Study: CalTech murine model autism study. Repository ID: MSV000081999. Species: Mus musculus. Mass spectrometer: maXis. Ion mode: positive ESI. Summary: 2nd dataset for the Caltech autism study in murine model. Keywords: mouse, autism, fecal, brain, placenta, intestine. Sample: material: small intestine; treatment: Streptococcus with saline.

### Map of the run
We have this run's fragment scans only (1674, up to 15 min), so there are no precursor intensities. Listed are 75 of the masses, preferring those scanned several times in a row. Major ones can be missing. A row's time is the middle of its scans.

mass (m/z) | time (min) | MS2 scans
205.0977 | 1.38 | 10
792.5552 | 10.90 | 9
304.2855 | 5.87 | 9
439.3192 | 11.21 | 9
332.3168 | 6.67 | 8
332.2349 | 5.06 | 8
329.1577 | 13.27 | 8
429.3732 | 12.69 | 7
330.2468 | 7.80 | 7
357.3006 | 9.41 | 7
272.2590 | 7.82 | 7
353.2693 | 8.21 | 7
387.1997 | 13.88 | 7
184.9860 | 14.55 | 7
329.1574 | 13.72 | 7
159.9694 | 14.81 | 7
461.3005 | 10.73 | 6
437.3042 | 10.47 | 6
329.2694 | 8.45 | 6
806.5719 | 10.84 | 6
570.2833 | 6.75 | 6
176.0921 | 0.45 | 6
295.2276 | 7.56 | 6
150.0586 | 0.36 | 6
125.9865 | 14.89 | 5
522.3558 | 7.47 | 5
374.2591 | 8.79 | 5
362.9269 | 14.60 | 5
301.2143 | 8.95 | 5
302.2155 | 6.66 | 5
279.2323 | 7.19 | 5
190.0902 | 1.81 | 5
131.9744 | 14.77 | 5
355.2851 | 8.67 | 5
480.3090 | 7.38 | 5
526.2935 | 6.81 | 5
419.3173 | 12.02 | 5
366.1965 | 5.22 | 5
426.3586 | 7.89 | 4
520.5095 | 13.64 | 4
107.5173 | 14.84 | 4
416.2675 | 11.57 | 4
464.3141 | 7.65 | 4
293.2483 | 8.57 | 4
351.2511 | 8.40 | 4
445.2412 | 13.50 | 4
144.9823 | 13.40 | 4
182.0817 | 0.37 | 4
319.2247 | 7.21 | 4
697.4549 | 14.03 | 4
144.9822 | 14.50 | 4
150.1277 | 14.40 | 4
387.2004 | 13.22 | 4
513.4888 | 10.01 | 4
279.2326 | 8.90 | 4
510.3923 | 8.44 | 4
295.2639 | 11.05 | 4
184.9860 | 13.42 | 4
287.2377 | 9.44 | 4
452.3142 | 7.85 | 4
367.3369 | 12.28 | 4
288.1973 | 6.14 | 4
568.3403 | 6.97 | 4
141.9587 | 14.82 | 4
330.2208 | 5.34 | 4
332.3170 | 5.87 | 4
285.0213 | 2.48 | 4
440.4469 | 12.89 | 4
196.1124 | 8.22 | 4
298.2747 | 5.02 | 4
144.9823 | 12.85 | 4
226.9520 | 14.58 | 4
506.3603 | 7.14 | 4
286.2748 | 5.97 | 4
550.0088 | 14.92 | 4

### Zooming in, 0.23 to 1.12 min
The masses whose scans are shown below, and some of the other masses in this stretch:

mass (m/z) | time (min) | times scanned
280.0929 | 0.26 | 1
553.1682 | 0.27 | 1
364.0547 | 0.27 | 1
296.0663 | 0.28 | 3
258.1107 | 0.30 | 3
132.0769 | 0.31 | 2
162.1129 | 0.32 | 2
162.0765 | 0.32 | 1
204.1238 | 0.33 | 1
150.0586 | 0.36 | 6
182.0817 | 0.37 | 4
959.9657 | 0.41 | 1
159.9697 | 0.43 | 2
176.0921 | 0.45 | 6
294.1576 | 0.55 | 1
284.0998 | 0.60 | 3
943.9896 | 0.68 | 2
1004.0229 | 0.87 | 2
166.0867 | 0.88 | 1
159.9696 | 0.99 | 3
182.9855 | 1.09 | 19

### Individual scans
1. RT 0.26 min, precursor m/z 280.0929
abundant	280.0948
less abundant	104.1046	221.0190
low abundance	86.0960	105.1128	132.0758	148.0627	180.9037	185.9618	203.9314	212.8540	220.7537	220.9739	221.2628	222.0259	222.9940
Mass differences fit C3H9N to 221.0190. Small ions: 86.0960 C5H12N+. No formula scored well. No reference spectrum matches.

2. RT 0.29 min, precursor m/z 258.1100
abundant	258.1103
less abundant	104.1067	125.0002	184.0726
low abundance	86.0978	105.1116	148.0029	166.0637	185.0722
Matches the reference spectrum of Glycero-3-phosphocholine. Formula C8H20NO6P, ion [M+H]+, structure C[N+](C)(C)CCOP(=O)([O-])OCC(O)CO. Belongs to Lipids and lipid-like molecules / Glycerophospholipids.
Peaks: 104.1067: C5H14NO+ choline; 125.0002: C2H6O4P+; 166.0637: C5H13NO3P+ (loss of C3H8O3); 184.0726: C5H15NO4P+ phosphocholine head group; 258.1103: precursor

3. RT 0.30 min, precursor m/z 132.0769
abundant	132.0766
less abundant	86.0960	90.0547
[M+H]+ of C4H9N3O2, probably Creatine, CN(CC(=O)O)C(=N)N.

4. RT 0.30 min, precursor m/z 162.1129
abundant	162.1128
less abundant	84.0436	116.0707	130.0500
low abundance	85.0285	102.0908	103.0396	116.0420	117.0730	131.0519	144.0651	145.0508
The ion is C7H16NO3+. (p = 0.99).
Peaks: 84.0436: C4H6NO+; 85.0285: C4H5O2+; 102.0908: C5H12NO+ (loss of C2H4O2); 103.0396: C4H7O3+ (loss of C3H9N); 116.0707: C5H10NO2+ (loss of C2H6O); 162.1128: precursor

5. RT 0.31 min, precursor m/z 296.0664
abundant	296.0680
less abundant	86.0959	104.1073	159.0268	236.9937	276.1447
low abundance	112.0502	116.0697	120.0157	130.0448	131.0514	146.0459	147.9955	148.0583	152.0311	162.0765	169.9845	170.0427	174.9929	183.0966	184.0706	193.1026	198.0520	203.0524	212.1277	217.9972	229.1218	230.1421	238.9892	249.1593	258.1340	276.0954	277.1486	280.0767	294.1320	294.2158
Comes out with scan 2, and together they fit one molecule, C8H20NO6P, as [M+H]+ there and [M+K]+ here. From this scan alone: Mass differences fit C3H9N to 236.9937. Small ions: 146.0459 C6H4N5+, 112.0502 C4H6N3O+, 104.1073 C5H14NO+, 86.0959 C5H12N+. No formula scored well. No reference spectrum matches.

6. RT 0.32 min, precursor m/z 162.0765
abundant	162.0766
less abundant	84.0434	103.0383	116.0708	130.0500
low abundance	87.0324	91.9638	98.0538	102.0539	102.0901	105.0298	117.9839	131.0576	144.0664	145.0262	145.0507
Likely formula C6H11NO4 ([M+H]+, ion C6H12NO4+). (p = 0.93). Likely class: Carboxylic acids and derivatives. A better scan would help confirm this.
Ranked candidates for C6H11NO4 [M+H]+: Glutamic acid gamma methyl ester, COC(=O)CCC(N)C(=O)O: 28%; other: 72%
Peaks: 84.0434: C4H6NO+ (loss of C2H6O3); 103.0383: C4H7O3+ (loss of C2H5NO); 116.0708: C5H10NO2+ (loss of CH2O2); 130.0500: C5H8NO3+ (loss of CH4O); 144.0664: C6H10NO3+ (loss of H2O); 162.0766: precursor

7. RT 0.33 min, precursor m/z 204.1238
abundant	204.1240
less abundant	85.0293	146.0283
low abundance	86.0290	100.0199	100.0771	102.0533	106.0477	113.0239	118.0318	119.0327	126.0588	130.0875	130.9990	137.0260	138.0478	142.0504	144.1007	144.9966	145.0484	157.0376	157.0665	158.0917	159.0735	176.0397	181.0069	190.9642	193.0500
The ion is C9H18NO4+. A better scan would help confirm this.

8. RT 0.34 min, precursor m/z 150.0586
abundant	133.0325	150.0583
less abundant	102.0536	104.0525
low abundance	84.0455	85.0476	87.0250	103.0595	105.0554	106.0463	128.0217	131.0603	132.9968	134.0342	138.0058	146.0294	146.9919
[M+H]+ of C5H11NO2S, probably Methionine, CSCCC(N)C(=O)O. (p = 0.85). Likely class: Carboxylic acids and derivatives. A better scan would help confirm this.
Ranked candidates for C5H11NO2S [M+H]+: Methionine, CSCCC(N)C(=O)O: 85%; other: 15%
Peaks: 104.0525: C4H10NS+ (loss of CH2O2); 133.0325: C5H9O2S+ (loss of NH3); 150.0583: precursor

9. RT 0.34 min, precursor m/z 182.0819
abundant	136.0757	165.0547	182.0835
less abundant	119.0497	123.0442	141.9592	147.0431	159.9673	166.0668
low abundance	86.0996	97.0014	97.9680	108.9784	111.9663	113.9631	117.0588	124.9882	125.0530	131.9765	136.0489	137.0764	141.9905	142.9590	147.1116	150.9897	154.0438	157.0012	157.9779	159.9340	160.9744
Mass differences fit NH3 to 165.0547, CH2O2 to 136.0757. Formula candidates: C9H12NO3+, score 0.87. The first would be C9H11NO3 as [M+H]+. If C9H12NO3+: assigned product ions: 165.0547 C9H9O3+, 147.0431 C9H7O2+, 136.0757 C8H10NO+, 123.0442 C7H7O2+, 119.0497 C8H7O+. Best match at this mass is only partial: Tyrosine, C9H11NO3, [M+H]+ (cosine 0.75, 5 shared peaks).

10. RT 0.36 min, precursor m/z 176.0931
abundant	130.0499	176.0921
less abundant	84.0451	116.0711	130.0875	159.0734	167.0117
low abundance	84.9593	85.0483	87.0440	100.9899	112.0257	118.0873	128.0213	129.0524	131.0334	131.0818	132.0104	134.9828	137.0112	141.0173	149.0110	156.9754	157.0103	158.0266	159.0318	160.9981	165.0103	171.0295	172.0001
Mass differences fit CH2O2 to 130.0875, C2H6O to 130.0499, C2H4O2 to 116.0711. Small ions: 130.0499 C5H8NO3+, 116.0711 C5H10NO2+, 87.0440 C4H7O2+. No formula scored well. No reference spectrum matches.

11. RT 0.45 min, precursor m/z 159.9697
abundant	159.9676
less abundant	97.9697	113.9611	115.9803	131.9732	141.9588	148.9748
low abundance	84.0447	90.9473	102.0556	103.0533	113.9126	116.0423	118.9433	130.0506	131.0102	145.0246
Likely inorganic or metal-containing ion. (p = 0.80)

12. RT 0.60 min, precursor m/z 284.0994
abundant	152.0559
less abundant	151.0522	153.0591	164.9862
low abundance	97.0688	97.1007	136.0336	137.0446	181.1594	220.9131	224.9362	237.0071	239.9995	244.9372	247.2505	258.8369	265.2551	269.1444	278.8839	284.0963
Likely formula C10H13N5O5 ([M+H]+, ion C10H14N5O5+). (p = 0.81).
Ranked candidates for C10H13N5O5 [M+H]+: Guanosine, Nc1nc2c(ncn2C2OC(CO)C(O)C2O)c(=O)[nH]1: 13%; Nc1c2ncn(C3OC(CO)C(O)C3O)c2nc[n+]1[O-]: 6%; Crotonoside, Nc1nc(O)nc2c1ncn2C1OC(CO)C(O)C1O: 4%; other: 77%
Peaks: 97.1007: C7H13+; 137.0446: C4H9O5+; 284.0963: precursor

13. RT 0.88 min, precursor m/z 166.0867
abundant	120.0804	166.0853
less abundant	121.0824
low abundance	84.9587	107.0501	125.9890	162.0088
Likely formula C9H11NO2 ([M+H]+, ion C9H12NO2+). A better scan would help confirm this. (p = 0.85).
Ranked candidates: Phenylalanine, NC(Cc1ccccc1)C(=O)O as [M+H]+: 26%; Cinnamic acid, O=C(O)C=Cc1ccccc1 as [M+NH4]+: 5%; other: 69%
Peaks: 107.0501: C7H7O+ (loss of C2H5NO); 120.0804: C8H10N+ (loss of CH2O2); 166.0853: precursor

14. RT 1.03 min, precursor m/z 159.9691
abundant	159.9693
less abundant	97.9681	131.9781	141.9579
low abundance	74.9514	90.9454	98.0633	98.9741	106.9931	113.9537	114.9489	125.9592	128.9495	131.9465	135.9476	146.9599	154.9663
Likely inorganic or metal-containing ion. (p = 0.65)

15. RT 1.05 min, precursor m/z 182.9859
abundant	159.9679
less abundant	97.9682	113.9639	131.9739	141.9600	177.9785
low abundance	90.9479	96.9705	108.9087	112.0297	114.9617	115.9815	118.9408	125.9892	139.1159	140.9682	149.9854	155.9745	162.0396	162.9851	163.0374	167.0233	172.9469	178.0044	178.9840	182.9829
Likely inorganic or metal-containing ion. (p = 0.80)

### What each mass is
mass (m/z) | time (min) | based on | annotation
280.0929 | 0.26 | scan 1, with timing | probably [M+Na]+ of the molecule that gives 258.1107 (putatively Glycero-3-phosphocholine)
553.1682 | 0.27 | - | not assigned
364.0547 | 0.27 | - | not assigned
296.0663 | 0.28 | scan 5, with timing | probably [M+K]+ of the molecule that gives 258.1107 (putatively Glycero-3-phosphocholine)
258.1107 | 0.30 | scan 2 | putatively Glycero-3-phosphocholine, C8H20NO6P [M+H]+
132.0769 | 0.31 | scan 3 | likely Creatine, C4H9N3O2 [M+H]+
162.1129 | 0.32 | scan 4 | C7H16NO3+
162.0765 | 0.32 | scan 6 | probably C6H11NO4 [M+H]+
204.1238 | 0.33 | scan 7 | probably C9H18NO4+
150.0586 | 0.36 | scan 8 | likely Methionine, C5H11NO2S [M+H]+
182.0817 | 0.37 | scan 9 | not assigned
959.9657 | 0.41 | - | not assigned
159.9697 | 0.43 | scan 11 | probably an inorganic or metal-containing ion
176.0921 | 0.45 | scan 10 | not assigned
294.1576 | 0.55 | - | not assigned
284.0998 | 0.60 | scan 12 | probably C10H13N5O5 [M+H]+
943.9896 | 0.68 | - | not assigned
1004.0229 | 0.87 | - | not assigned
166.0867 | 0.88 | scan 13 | probably C9H11NO2 [M+H]+
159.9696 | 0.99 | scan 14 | probably an inorganic or metal-containing ion
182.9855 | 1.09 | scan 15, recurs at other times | probably an inorganic or metal-containing ion (perhaps background, or a peak's tail)

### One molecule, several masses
- At 0.30 min, 3 masses probably come from one molecule, putatively Glycero-3-phosphocholine (C8H20NO6P): 258.1107 [M+H]+, 280.0929 [M+Na]+ and 296.0663 [M+K]+.